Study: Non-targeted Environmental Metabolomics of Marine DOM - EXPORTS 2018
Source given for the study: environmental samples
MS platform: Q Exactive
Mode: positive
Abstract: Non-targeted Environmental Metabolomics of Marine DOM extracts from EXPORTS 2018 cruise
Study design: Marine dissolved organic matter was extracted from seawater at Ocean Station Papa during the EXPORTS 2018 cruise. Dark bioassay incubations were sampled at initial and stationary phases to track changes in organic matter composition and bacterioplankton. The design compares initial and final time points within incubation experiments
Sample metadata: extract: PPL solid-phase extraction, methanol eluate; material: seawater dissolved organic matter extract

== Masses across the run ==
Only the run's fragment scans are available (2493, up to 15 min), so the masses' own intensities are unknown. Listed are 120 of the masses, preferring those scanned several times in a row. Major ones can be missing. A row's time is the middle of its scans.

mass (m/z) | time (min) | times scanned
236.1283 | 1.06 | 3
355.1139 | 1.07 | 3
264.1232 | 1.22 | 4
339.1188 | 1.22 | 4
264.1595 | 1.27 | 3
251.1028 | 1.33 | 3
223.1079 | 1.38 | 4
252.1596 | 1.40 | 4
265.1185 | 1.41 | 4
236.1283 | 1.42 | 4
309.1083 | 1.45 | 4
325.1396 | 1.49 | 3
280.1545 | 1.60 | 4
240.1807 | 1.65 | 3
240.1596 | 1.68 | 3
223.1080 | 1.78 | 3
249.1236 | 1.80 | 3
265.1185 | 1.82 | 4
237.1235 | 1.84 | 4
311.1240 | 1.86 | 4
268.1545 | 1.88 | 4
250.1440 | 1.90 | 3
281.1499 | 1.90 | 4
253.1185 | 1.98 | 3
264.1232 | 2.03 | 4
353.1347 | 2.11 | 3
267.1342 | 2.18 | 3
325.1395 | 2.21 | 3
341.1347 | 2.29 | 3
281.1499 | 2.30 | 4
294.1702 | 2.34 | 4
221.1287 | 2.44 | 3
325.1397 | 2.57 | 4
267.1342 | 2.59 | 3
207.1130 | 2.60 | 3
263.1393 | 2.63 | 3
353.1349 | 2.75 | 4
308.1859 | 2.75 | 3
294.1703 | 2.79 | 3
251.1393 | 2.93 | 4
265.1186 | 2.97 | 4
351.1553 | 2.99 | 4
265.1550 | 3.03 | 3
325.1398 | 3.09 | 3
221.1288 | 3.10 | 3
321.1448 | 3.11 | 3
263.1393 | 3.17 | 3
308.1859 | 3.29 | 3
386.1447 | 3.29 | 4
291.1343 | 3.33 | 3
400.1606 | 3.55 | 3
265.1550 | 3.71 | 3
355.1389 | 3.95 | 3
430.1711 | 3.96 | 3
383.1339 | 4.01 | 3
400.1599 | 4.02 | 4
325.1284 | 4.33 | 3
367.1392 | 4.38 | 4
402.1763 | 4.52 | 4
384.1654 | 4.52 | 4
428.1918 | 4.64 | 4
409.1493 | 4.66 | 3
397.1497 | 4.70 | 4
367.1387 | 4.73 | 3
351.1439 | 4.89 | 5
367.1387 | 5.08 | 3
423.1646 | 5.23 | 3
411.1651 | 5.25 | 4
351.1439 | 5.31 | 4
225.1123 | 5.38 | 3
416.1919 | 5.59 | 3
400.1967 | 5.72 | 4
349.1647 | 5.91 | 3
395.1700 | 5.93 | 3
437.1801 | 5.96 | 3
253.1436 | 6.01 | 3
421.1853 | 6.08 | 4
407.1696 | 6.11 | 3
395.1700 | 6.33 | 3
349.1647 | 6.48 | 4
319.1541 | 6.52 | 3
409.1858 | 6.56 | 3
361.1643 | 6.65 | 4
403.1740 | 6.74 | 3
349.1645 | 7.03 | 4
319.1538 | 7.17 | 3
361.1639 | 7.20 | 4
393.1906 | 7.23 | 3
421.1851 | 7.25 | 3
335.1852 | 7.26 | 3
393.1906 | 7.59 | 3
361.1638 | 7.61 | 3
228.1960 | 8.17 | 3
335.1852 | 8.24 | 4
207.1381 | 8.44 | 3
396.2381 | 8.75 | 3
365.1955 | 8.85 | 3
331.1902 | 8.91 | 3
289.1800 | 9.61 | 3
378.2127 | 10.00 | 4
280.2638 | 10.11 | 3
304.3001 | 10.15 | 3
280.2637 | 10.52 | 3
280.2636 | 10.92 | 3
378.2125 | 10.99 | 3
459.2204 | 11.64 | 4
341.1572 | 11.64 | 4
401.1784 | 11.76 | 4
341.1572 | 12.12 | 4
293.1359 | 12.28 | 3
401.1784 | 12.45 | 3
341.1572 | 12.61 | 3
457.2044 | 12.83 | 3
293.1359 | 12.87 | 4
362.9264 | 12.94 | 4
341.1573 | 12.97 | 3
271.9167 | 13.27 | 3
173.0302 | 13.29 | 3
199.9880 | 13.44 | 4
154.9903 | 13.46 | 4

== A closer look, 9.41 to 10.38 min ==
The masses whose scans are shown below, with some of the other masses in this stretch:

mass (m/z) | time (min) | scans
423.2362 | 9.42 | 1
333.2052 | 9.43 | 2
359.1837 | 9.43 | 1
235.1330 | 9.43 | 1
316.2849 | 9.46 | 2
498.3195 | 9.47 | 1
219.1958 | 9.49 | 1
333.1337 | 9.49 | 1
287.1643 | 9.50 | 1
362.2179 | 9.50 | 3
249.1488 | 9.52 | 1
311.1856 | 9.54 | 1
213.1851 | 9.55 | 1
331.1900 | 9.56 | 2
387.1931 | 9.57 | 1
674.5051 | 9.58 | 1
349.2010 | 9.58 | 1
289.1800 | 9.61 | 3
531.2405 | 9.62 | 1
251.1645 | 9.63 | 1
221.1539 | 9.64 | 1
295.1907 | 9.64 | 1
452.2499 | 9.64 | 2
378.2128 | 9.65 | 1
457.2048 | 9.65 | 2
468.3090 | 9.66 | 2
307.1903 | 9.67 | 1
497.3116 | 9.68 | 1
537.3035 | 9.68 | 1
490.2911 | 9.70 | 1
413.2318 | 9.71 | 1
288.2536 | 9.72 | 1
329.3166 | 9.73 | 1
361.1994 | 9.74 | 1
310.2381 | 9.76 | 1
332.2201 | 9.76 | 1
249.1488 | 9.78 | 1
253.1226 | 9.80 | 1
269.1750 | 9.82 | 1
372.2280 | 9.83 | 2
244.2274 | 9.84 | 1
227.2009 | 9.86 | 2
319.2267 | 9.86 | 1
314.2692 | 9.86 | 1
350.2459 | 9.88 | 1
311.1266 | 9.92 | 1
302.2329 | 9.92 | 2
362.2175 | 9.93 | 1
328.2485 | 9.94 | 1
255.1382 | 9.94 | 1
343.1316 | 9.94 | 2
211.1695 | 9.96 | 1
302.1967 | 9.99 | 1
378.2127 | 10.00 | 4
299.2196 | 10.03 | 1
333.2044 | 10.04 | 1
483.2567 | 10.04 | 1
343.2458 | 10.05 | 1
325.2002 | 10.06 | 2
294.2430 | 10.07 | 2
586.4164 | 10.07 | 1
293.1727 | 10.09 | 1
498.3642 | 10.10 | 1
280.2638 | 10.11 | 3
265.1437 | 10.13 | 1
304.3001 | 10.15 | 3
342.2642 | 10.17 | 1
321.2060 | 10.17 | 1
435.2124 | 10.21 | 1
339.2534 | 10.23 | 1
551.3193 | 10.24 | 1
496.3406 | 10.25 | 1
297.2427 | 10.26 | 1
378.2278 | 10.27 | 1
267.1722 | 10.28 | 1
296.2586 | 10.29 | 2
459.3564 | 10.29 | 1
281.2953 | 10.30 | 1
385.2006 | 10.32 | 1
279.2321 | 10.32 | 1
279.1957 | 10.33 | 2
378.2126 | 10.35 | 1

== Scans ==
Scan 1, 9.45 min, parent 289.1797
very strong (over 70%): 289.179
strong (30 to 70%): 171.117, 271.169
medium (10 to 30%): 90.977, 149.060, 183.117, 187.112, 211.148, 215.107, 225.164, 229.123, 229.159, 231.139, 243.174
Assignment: Composition C18H25O3+; not identified further.
Assigned peaks:
- 289.179: C18H25O3+ (precursor)
- 271.169: C18H23O2+
- 243.174: C17H23O+
- 231.139: C15H19O2+
- 229.159: C16H21O+
- 229.123: C15H17O2+
- 225.164: C17H21+
- 215.107: C14H15O2+
- 211.148: C16H19+
- 187.112: C13H15O+
- 183.117: C14H15+
- 171.117: C13H15+
- 149.060: C9H9O2+

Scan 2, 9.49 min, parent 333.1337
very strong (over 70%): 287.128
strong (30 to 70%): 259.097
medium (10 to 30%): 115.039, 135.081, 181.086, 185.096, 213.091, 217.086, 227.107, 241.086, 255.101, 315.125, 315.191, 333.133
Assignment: Likely formula C18H20O6 ([M+H]+, ion C18H21O6+).
Assigned peaks:
- 333.133: C18H21O6+ (precursor)
- 287.128: C17H19O4+
- 259.097: C15H15O4+
- 255.101: C16H15O3+
- 241.086: C15H13O3+
- 227.107: C15H15O2+
- 217.086: C13H13O3+
- 213.091: C14H13O2+
- 185.096: C13H13O+
- 181.086: C10H13O3+
- 135.081: C9H11O+
- 115.039: C5H7O3+

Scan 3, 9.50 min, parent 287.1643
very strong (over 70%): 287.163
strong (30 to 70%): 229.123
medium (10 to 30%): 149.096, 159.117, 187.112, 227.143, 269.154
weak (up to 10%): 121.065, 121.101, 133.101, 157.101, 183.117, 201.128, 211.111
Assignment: Composition C18H23O3+; not identified further.
Assigned peaks:
- 287.163: C18H23O3+ (precursor)
- 269.154: C18H21O2+
- 229.123: C15H17O2+
- 227.143: C16H19O+
- 211.111: C15H15O+
- 201.128: C14H17O+
- 187.112: C13H15O+
- 183.117: C14H15+
- 159.117: C12H15+
- 157.101: C12H13+
- 149.096: C10H13O+
- 133.101: C10H13+
- 121.101: C9H13+
- 121.065: C8H9O+

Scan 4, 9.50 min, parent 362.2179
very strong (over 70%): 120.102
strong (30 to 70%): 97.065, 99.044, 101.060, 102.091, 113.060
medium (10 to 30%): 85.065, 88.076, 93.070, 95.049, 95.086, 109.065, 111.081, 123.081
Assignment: Composition C17H32NO7+; not identified further.
Assigned peaks:
- 113.060: C6H9O2+
- 111.081: C7H11O+
- 109.065: C7H9O+
- 101.060: C5H9O2+
- 99.044: C5H7O2+
- 97.065: C6H9O+
- 95.086: C7H11+
- 95.049: C6H7O+
- 93.070: C7H9+
- 85.065: C5H9O+

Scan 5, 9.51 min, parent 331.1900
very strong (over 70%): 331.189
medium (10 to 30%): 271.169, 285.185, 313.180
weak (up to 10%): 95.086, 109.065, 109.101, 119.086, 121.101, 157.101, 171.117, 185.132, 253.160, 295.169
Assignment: Composition C20H27O4+; not identified further.
Assigned peaks:
- 331.189: C20H27O4+ (precursor)
- 313.180: C20H25O3+
- 295.169: C20H23O2+
- 285.185: C19H25O2+
- 271.169: C18H23O2+
- 185.132: C14H17+
- 171.117: C13H15+
- 157.101: C12H13+
- 121.101: C9H13+
- 119.086: C9H11+
- 109.101: C8H13+
- 109.065: C7H9O+
- 95.086: C7H11+

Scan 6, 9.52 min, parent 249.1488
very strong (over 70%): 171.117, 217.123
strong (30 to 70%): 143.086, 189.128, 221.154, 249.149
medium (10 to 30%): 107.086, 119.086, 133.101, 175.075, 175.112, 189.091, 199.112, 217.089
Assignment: Composition C15H21O3+; not identified further.
Assigned peaks:
- 249.149: C15H21O3+ (precursor)
- 221.154: C14H21O2+
- 217.123: C14H17O2+
- 199.112: C14H15O+
- 189.128: C13H17O+
- 189.091: C12H13O2+
- 175.112: C12H15O+
- 175.075: C11H11O2+
- 171.117: C13H15+
- 143.086: C11H11+
- 133.101: C10H13+
- 119.086: C9H11+
- 107.086: C8H11+

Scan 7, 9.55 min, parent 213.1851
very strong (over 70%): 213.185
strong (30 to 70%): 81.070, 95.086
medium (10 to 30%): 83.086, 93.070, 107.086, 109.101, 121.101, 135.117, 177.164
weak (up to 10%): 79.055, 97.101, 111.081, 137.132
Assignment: Likely formula C13H24O2 ([M+H]+, ion C13H25O2+).
Assigned peaks:
- 213.185: C13H25O2+ (precursor)
- 177.164: C13H21+
- 137.132: C10H17+
- 135.117: C10H15+
- 111.081: C7H11O+
- 109.101: C8H13+
- 107.086: C8H11+
- 97.101: C7H13+
- 95.086: C7H11+
- 93.070: C7H9+
- 83.086: C6H11+
- 81.070: C6H9+
- 79.055: C6H7+

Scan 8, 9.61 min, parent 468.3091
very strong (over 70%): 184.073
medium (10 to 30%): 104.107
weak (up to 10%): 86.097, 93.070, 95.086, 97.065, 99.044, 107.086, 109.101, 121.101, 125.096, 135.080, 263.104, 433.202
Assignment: Lipid: LPC 14:0 (C22H46NO7P, [M+H]+).
Assigned peaks:
- 184.073: C5H15NO4P+
- 135.080: C9H11O+
- 125.096: C8H13O+
- 121.101: C9H13+
- 109.101: C8H13+
- 107.086: C8H11+
- 104.107: C5H14NO+
- 99.044: C5H7O2+
- 97.065: C6H9O+
- 95.086: C7H11+
- 93.070: C7H9+
- 86.097: C5H12N+

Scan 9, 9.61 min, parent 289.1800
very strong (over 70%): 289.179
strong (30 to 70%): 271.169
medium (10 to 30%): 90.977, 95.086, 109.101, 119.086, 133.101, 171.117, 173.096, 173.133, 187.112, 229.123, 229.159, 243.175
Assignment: Composition C18H25O3+; not identified further.
Assigned peaks:
- 289.179: C18H25O3+ (precursor)
- 271.169: C18H23O2+
- 243.175: C17H23O+
- 229.159: C16H21O+
- 229.123: C15H17O2+
- 187.112: C13H15O+
- 173.133: C13H17+
- 173.096: C12H13O+
- 171.117: C13H15+
- 133.101: C10H13+
- 119.086: C9H11+
- 109.101: C8H13+
- 95.086: C7H11+

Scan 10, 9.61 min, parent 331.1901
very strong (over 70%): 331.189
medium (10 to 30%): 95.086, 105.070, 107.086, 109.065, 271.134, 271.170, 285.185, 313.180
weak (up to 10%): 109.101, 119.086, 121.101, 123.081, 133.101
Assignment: Composition C20H27O4+; not identified further.
Assigned peaks:
- 331.189: C20H27O4+ (precursor)
- 313.180: C20H25O3+
- 285.185: C19H25O2+
- 271.170: C18H23O2+
- 271.134: C17H19O3+
- 133.101: C10H13+
- 121.101: C9H13+
- 119.086: C9H11+
- 109.101: C8H13+
- 109.065: C7H9O+
- 107.086: C8H11+
- 105.070: C8H9+
- 95.086: C7H11+

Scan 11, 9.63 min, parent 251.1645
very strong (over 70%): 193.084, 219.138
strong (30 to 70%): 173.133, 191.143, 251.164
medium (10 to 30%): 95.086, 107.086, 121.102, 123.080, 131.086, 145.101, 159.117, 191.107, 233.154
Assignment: Likely formula C15H22O3 ([M+H]+, ion C15H23O3+).
Assigned peaks:
- 251.164: C15H23O3+ (precursor)
- 233.154: C15H21O2+
- 219.138: C14H19O2+
- 191.143: C13H19O+
- 191.107: C12H15O2+
- 173.133: C13H17+
- 159.117: C12H15+
- 145.101: C11H13+
- 131.086: C10H11+
- 121.102: C9H13+
- 107.086: C8H11+
- 95.086: C7H11+

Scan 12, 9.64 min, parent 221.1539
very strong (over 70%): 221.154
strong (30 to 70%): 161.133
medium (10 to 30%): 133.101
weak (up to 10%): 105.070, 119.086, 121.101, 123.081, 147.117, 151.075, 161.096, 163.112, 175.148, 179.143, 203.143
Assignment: Composition C14H21O2+; not identified further.
Assigned peaks:
- 221.154: C14H21O2+ (precursor)
- 203.143: C14H19O+
- 179.143: C12H19O+
- 175.148: C13H19+
- 163.112: C11H15O+
- 161.133: C12H17+
- 161.096: C11H13O+
- 151.075: C9H11O2+
- 147.117: C11H15+
- 133.101: C10H13+
- 121.101: C9H13+
- 119.086: C9H11+
- 105.070: C8H9+

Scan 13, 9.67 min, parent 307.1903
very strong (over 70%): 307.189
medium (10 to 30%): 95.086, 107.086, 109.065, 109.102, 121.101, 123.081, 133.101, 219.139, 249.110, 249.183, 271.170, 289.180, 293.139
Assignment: Composition C18H27O4+; not identified further. Another ion of the same compound would help confirm this.
Assigned peaks:
- 307.189: C18H27O4+ (precursor)
- 289.180: C18H25O3+
- 271.170: C18H23O2+
- 219.139: C14H19O2+
- 133.101: C10H13+
- 121.101: C9H13+
- 109.102: C8H13+
- 109.065: C7H9O+
- 107.086: C8H11+
- 95.086: C7H11+

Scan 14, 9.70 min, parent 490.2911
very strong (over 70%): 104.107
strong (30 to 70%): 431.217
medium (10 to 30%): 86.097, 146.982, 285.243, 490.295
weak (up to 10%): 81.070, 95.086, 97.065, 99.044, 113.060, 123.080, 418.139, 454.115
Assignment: Appears at about the same time as scan 8, and together they fit one molecule, C22H46NO7P, as [M+H]+ there and [M+Na]+ here. C22H46NO7P, [M+Na]+: LPC 14:0 or an isomer (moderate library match). Belongs to lysophosphatidylcholine.
Assigned peaks:
- 490.295: C22H46NNaO7P+ (precursor)
- 431.217: C19H37NaO7P+
- 285.243: C17H33O3+
- 146.982: C2H5NaO4P+
- 104.107: C5H14NO+
- 86.097: C5H12N+

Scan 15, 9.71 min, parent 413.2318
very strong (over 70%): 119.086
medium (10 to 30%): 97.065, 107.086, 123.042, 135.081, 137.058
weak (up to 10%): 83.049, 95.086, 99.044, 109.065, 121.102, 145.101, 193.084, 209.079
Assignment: Ion formula probably C25H33O5+.
Assigned peaks:
- 145.101: C11H13+
- 135.081: C9H11O+
- 121.102: C9H13+
- 119.086: C9H11+
- 109.065: C7H9O+
- 107.086: C8H11+
- 99.044: C5H7O2+
- 97.065: C6H9O+
- 95.086: C7H11+
- 83.049: C5H7O+

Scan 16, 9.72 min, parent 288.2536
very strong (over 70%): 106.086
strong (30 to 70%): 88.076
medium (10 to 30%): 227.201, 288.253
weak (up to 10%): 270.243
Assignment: Lauryl diethanolamide, CCCCCCCCCCCC(=O)N(CCO)CCO or a close isomer (C16H33NO3, [M+H]+). Class: Fatty Acyls.
Candidates for C16H33NO3 [M+H]+, with the chance of each:
- Lauryl diethanolamide, CCCCCCCCCCCC(=O)N(CCO)CCO (16%)
- something else (84%)
Assigned peaks:
- 288.253: C16H34NO3+ (precursor)
- 270.243: C16H32NO2+
- 227.201: C14H27O2+
- 106.086: C4H12NO2+
- 88.076: C4H10NO+

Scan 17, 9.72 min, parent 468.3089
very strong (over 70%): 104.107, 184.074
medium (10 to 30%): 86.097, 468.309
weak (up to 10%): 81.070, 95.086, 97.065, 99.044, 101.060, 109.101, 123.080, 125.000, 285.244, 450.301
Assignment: Lipid: LPC 14:0 (C22H46NO7P, [M+H]+).
Assigned peaks:
- 468.309: C22H47NO7P+ (precursor)
- 184.074: C5H15NO4P+
- 125.000: C2H6O4P+
- 109.101: C8H13+
- 104.107: C5H14NO+
- 101.060: C5H9O2+
- 97.065: C6H9O+
- 86.097: C5H12N+

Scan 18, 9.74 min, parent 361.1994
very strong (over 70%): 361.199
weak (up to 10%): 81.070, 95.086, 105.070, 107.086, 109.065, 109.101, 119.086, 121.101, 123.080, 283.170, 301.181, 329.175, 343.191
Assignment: Composition C21H29O5+; not identified further.
Assigned peaks:
- 361.199: C21H29O5+ (precursor)
- 343.191: C21H27O4+
- 329.175: C20H25O4+
- 301.181: C19H25O3+
- 283.170: C19H23O2+
- 121.101: C9H13+
- 119.086: C9H11+
- 109.101: C8H13+
- 109.065: C7H9O+
- 107.086: C8H11+
- 105.070: C8H9+
- 95.086: C7H11+
- 81.070: C6H9+

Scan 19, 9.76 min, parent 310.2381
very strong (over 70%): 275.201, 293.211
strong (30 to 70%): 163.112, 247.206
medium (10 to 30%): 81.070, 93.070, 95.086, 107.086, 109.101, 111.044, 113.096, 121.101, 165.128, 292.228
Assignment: Composition C18H32NO3+; not identified further.
Assigned peaks:
- 293.211: C18H29O3+
- 292.228: C18H30NO2+
- 275.201: C18H27O2+
- 247.206: C17H27O+
- 165.128: C11H17O+
- 163.112: C11H15O+
- 121.101: C9H13+
- 113.096: C7H13O+
- 111.044: C6H7O2+
- 109.101: C8H13+
- 107.086: C8H11+
- 95.086: C7H11+
- 93.070: C7H9+
- 81.070: C6H9+

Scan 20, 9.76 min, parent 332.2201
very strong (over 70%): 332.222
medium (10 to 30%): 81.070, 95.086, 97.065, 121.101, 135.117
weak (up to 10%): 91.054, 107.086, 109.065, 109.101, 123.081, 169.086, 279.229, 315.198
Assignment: Tentatively the lipid FA 18:3;O2 amide (C18H31NO3, [M+Na]+). Another ion of the same compound would help confirm this.
Assigned peaks:
- 332.222: C18H31NNaO3+ (precursor)
- 169.086: C9H13O3+
- 135.117: C10H15+
- 121.101: C9H13+
- 109.101: C8H13+
- 109.065: C7H9O+
- 107.086: C8H11+
- 97.065: C6H9O+
- 95.086: C7H11+
- 91.054: C7H7+
- 81.070: C6H9+

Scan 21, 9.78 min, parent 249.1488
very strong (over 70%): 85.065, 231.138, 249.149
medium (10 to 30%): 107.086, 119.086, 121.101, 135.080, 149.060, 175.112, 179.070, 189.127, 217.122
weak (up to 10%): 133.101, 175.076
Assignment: Likely formula C15H20O3 ([M+H]+, ion C15H21O3+).
Assigned peaks:
- 249.149: C15H21O3+ (precursor)
- 231.138: C15H19O2+
- 217.122: C14H17O2+
- 189.127: C13H17O+
- 179.070: C10H11O3+
- 175.112: C12H15O+
- 175.076: C11H11O2+
- 149.060: C9H9O2+
- 135.080: C9H11O+
- 133.101: C10H13+
- 121.101: C9H13+
- 119.086: C9H11+
- 107.086: C8H11+
- 85.065: C5H9O+

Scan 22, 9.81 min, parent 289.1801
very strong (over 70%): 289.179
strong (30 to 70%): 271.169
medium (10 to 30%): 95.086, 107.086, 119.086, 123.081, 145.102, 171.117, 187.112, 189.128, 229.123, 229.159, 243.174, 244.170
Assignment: Composition C18H25O3+; not identified further.
Assigned peaks:
- 289.179: C18H25O3+ (precursor)
- 271.169: C18H23O2+
- 243.174: C17H23O+
- 229.159: C16H21O+
- 189.128: C13H17O+
- 187.112: C13H15O+
- 171.117: C13H15+
- 145.102: C11H13+
- 119.086: C9H11+
- 107.086: C8H11+
- 95.086: C7H11+

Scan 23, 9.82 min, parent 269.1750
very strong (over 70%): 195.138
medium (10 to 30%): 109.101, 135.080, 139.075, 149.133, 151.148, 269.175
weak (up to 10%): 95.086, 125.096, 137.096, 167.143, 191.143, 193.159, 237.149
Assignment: Likely formula C15H24O4 ([M+H]+, ion C15H25O4+).
Assigned peaks:
- 269.175: C15H25O4+ (precursor)
- 237.149: C14H21O3+
- 195.138: C12H19O2+
- 193.159: C13H21O+
- 191.143: C13H19O+
- 167.143: C11H19O+
- 151.148: C11H19+
- 149.133: C11H17+
- 139.075: C8H11O2+
- 137.096: C9H13O+
- 135.080: C9H11O+
- 125.096: C8H13O+
- 109.101: C8H13+
- 95.086: C7H11+

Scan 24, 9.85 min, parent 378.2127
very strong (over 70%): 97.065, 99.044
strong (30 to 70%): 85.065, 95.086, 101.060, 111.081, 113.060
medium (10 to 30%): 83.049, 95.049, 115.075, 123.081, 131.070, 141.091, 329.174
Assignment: Composition C17H32NO8+; not identified further.
Candidates for C17H28O8 [M+NH4]+, with the chance of each:
- C(OCC(COCC1CO1)(COCC1CO1)COCC1CO1)C1CO1 (25%)
- something else (75%)
Assigned peaks:
- 141.091: C8H13O2+
- 131.070: C6H11O3+
- 115.075: C6H11O2+
- 113.060: C6H9O2+
- 111.081: C7H11O+
- 101.060: C5H9O2+
- 99.044: C5H7O2+
- 97.065: C6H9O+
- 95.086: C7H11+
- 95.049: C6H7O+
- 85.065: C5H9O+
- 83.049: C5H7O+

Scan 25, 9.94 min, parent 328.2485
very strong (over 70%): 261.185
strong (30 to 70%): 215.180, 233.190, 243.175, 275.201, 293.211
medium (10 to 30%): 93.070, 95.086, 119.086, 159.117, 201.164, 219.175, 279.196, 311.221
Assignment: Composition C18H34NO4+; not identified further.
Assigned peaks:
- 311.221: C18H31O4+
- 293.211: C18H29O3+
- 279.196: C17H27O3+
- 275.201: C18H27O2+
- 261.185: C17H25O2+
- 243.175: C17H23O+
- 233.190: C16H25O+
- 219.175: C15H23O+
- 215.180: C16H23+
- 201.164: C15H21+
- 159.117: C12H15+
- 119.086: C9H11+
- 95.086: C7H11+
- 93.070: C7H9+

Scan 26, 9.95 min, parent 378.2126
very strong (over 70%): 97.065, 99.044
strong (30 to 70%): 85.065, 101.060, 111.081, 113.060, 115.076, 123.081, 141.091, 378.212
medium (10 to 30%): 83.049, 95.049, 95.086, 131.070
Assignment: Composition C17H32NO8+; not identified further.
Candidates for C17H28O8 [M+NH4]+, with the chance of each:
- C(OCC(COCC1CO1)(COCC1CO1)COCC1CO1)C1CO1 (25%)
- something else (75%)
Assigned peaks:
- 378.212: C17H32NO8+ (precursor)
- 141.091: C8H13O2+
- 131.070: C6H11O3+
- 115.076: C6H11O2+
- 113.060: C6H9O2+
- 111.081: C7H11O+
- 101.060: C5H9O2+
- 99.044: C5H7O2+
- 97.065: C6H9O+
- 95.086: C7H11+
- 95.049: C6H7O+
- 85.065: C5H9O+
- 83.049: C5H7O+

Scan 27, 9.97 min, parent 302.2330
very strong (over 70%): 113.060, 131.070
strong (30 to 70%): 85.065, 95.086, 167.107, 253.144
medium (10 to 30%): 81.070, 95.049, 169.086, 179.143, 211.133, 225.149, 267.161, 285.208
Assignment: Likely formula C16H28O4 ([M+NH4]+, ion C16H32NO4+).
Assigned peaks:
- 225.149: C13H21O3+
- 131.070: C6H11O3+
- 113.060: C6H9O2+
- 95.086: C7H11+
- 95.049: C6H7O+
- 85.065: C5H9O+
- 81.070: C6H9+

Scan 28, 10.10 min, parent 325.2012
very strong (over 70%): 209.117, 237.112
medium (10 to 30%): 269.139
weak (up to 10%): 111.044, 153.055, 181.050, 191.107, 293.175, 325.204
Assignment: Ion formula probably C18H29O5+.
Assigned peaks:
- 325.204: C18H29O5+ (precursor)
- 293.175: C17H25O4+
- 269.139: C14H21O5+
- 237.112: C13H17O4+
- 209.117: C12H17O3+
- 191.107: C12H15O2+
- 181.050: C9H9O4+
- 153.055: C8H9O3+
- 111.044: C6H7O2+

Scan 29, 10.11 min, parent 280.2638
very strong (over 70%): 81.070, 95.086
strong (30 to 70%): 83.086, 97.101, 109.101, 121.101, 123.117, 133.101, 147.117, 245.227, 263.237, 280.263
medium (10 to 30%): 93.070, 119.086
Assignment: Composition C18H34NO+; not identified further. Class: Fatty Acyls.
Assigned peaks:
- 280.263: C18H34NO+ (precursor)
- 263.237: C18H31O+
- 245.227: C18H29+
- 147.117: C11H15+
- 133.101: C10H13+
- 123.117: C9H15+
- 121.101: C9H13+
- 119.086: C9H11+
- 109.101: C8H13+
- 97.101: C7H13+
- 95.086: C7H11+
- 93.070: C7H9+
- 83.086: C6H11+
- 81.070: C6H9+

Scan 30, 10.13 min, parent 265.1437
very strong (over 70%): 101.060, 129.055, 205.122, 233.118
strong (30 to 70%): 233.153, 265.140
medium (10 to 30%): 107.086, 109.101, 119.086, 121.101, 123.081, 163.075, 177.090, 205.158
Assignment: Neutral losses: CH4O to 233.118, C2H4O2 to 205.122, C6H10O4 to 119.086. Formula candidates: C15H21O4+ 0.75. Under C15H21O4+: fragment formulas: 233.118 C14H17O3+, 205.122 C13H17O2+, 177.090 C11H13O2+, 163.075 C10H11O2+, 129.055 C6H9O3+, 121.101 C9H13+, 119.086 C9H11+, 109.101 C8H13+, 107.086 C8H11+, 101.060 C5H9O2+. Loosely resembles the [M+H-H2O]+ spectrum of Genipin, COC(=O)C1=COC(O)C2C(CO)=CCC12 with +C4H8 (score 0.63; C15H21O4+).

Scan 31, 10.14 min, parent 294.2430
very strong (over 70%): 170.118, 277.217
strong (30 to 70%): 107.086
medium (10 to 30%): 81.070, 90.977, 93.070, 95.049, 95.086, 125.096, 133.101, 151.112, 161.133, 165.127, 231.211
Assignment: Composition C18H32NO2+; not identified further.
Assigned peaks:
- 277.217: C18H29O2+
- 231.211: C17H27+
- 170.118: C9H16NO2+
- 165.127: C11H17O+
- 161.133: C12H17+
- 151.112: C10H15O+
- 133.101: C10H13+
- 125.096: C8H13O+
- 107.086: C8H11+
- 95.086: C7H11+
- 95.049: C6H7O+
- 93.070: C7H9+
- 81.070: C6H9+

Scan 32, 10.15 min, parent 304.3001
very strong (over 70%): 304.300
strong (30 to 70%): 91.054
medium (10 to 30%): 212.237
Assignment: Benzododecinium, CCCCCCCCCCCC[N+](C)(C)Cc1ccccc1 or a close isomer (C21H38N, [M]+). Class: Benzene and substituted derivatives.
Assigned peaks:
- 304.300: C21H38N+ (precursor)
- 212.237: C14H30N+
- 91.054: C7H7+

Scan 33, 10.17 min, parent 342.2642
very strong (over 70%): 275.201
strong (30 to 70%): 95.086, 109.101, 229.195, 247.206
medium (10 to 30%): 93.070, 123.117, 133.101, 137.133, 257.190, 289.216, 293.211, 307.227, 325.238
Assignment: Composition C19H36NO4+; not identified further.
Assigned peaks:
- 325.238: C19H33O4+
- 307.227: C19H31O3+
- 293.211: C18H29O3+
- 289.216: C19H29O2+
- 275.201: C18H27O2+
- 257.190: C18H25O+
- 247.206: C17H27O+
- 229.195: C17H25+
- 137.133: C10H17+
- 133.101: C10H13+
- 123.117: C9H15+
- 109.101: C8H13+
- 95.086: C7H11+
- 93.070: C7H9+

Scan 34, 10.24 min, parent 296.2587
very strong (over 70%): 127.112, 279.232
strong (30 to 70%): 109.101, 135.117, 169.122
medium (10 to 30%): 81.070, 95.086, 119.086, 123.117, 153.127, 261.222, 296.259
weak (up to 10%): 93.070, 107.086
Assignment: Composition C18H34NO2+; not identified further.
Assigned peaks:
- 296.259: C18H34NO2+ (precursor)
- 279.232: C18H31O2+
- 261.222: C18H29O+
- 169.122: C10H17O2+
- 153.127: C10H17O+
- 135.117: C10H15+
- 127.112: C8H15O+
- 123.117: C9H15+
- 119.086: C9H11+
- 109.101: C8H13+
- 107.086: C8H11+
- 95.086: C7H11+
- 93.070: C7H9+
- 81.070: C6H9+

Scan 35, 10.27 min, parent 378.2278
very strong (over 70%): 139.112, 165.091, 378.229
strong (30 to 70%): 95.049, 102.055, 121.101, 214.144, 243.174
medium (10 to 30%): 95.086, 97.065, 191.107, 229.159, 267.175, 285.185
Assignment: Likely formula C21H31NO5 ([M+H]+, ion C21H32NO5+).
Assigned peaks:
- 378.229: C21H32NO5+ (precursor)
- 285.185: C19H25O2+
- 267.175: C19H23O+
- 243.174: C17H23O+
- 229.159: C16H21O+
- 214.144: C11H20NO3+
- 191.107: C12H15O2+
- 165.091: C10H13O2+
- 139.112: C9H15O+
- 121.101: C9H13+
- 102.055: C4H8NO2+
- 97.065: C6H9O+
- 95.086: C7H11+
- 95.049: C6H7O+

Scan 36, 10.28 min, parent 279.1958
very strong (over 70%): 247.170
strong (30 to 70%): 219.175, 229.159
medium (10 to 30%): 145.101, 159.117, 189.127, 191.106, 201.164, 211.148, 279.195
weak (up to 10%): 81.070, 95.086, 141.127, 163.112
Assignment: Composition C17H27O3+; not identified further.
Assigned peaks:
- 279.195: C17H27O3+ (precursor)
- 247.170: C16H23O2+
- 229.159: C16H21O+
- 219.175: C15H23O+
- 211.148: C16H19+
- 201.164: C15H21+
- 191.106: C12H15O2+
- 189.127: C13H17O+
- 163.112: C11H15O+
- 159.117: C12H15+
- 145.101: C11H13+
- 141.127: C9H17O+
- 95.086: C7H11+
- 81.070: C6H9+

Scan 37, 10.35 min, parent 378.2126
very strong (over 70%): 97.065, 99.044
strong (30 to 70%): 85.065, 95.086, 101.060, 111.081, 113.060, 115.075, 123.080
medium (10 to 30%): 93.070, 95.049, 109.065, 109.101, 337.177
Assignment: Composition C17H32NO8+; not identified further.
Candidates for C17H28O8 [M+NH4]+, with the chance of each:
- C(OCC(COCC1CO1)(COCC1CO1)COCC1CO1)C1CO1 (25%)
- something else (75%)
Assigned peaks:
- 115.075: C6H11O2+
- 113.060: C6H9O2+
- 111.081: C7H11O+
- 109.101: C8H13+
- 109.065: C7H9O+
- 101.060: C5H9O2+
- 99.044: C5H7O2+
- 97.065: C6H9O+
- 95.086: C7H11+
- 95.049: C6H7O+
- 93.070: C7H9+
- 85.065: C5H9O+

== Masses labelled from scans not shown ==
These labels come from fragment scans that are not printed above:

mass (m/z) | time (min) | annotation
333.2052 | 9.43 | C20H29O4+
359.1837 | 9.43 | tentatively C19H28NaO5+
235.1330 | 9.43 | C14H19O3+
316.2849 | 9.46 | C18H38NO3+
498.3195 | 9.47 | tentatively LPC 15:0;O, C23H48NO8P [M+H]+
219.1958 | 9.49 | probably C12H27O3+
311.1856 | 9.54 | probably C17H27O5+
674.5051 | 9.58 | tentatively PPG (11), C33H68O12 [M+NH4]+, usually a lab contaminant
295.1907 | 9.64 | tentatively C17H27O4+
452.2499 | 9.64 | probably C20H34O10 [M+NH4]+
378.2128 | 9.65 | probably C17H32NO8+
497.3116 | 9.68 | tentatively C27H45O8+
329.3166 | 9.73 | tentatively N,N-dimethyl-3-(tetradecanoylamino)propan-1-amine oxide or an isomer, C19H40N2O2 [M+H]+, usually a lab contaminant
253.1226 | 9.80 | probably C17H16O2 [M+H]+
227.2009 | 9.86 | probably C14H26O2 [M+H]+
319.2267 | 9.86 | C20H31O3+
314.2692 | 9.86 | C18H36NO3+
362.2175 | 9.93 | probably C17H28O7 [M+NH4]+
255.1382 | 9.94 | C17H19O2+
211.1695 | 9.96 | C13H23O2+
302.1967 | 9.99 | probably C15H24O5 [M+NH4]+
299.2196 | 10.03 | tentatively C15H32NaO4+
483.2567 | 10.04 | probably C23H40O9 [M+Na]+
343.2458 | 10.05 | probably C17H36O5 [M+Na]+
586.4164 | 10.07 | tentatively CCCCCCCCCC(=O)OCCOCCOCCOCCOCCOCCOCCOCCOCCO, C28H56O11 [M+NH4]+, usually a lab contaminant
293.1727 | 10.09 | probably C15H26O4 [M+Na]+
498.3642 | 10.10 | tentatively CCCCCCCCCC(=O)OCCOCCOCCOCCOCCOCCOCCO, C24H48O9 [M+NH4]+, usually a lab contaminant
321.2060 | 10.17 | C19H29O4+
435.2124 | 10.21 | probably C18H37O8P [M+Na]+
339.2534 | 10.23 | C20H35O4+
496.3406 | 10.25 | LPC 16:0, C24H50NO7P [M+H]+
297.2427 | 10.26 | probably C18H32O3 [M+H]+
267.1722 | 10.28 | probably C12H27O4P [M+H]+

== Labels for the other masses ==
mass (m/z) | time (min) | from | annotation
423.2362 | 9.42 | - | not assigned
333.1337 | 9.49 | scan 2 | probably C18H20O6 [M+H]+
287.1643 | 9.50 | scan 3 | C18H23O3+
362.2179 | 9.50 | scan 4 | C17H32NO7+
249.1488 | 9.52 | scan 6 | C15H21O3+
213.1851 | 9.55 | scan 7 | probably C13H24O2 [M+H]+
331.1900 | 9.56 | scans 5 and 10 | C20H27O4+
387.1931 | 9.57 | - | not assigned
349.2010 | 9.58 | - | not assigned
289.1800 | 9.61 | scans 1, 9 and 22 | C18H25O3+
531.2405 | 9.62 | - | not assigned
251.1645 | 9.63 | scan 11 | probably C15H22O3 [M+H]+
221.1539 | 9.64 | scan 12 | C14H21O2+
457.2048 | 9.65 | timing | probably [M+Na]+ of the molecule that gives 452.2499 (C20H34O10)
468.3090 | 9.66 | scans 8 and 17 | LPC 14:0, C22H46NO7P [M+H]+
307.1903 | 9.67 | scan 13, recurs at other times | probably C18H27O4+ (perhaps background, or a peak's tail)
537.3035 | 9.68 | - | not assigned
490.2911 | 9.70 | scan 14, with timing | probably [M+Na]+ of the molecule that gives 468.3090 (LPC 14:0)
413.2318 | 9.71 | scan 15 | tentatively C25H33O5+
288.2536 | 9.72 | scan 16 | Lauryl diethanolamide or an isomer, C16H33NO3 [M+H]+, usually a lab contaminant
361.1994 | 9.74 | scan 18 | C21H29O5+
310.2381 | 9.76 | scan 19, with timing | probably [M+H]+ of the molecule that gives 332.2201 (tentatively FA 18:3;O2 amide)
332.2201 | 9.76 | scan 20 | tentatively FA 18:3;O2 amide, C18H31NO3 [M+Na]+
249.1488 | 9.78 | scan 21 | probably C15H20O3 [M+H]+
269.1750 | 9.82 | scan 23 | probably C15H24O4 [M+H]+
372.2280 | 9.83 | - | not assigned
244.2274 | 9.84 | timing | probably [M+NH4]+ of the molecule that gives 227.2009 (C14H26O2)
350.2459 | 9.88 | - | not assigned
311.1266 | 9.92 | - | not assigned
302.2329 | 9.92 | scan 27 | probably C16H28O4 [M+NH4]+
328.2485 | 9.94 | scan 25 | C18H34NO4+
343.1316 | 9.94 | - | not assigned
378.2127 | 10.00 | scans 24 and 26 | C17H32NO8+
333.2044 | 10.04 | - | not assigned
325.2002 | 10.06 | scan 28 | tentatively C18H29O5+
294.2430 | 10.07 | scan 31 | C18H32NO2+
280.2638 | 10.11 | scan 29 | C18H34NO+
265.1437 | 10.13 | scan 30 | not assigned
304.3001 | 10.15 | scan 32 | Benzododecinium or an isomer, C21H38N [M]+, usually a lab contaminant
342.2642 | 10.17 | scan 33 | C19H36NO4+
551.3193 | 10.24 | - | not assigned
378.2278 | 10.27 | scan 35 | probably C21H31NO5 [M+H]+
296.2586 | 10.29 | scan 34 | C18H34NO2+
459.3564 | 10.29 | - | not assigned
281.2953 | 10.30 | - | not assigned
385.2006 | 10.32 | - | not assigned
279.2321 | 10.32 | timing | probably [M+H-H2O]+ of the molecule that gives 297.2427 (C18H32O3)
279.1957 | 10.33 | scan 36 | C17H27O3+
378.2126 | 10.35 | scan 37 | C17H32NO8+

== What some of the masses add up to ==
- At 9.64 min, 2 masses probably come from one molecule, C20H34O10: 452.2499 [M+NH4]+ and 457.2048 [M+Na]+.
- At 9.66 min, 2 masses probably come from one molecule, LPC 14:0 (C22H46NO7P): 468.3090 [M+H]+ and 490.2911 [M+Na]+.
- At 9.76 min, 2 masses probably come from one molecule, tentatively FA 18:3;O2 amide (C18H31NO3): 332.2201 [M+Na]+ and 310.2381 [M+H]+.
- At 9.86 min, 2 masses probably come from one molecule, C14H26O2: 227.2009 [M+H]+ and 244.2274 [M+NH4]+.
- At 10.26 min, 2 masses probably come from one molecule, C18H32O3: 297.2427 [M+H]+ and 279.2321 [M+H-H2O]+.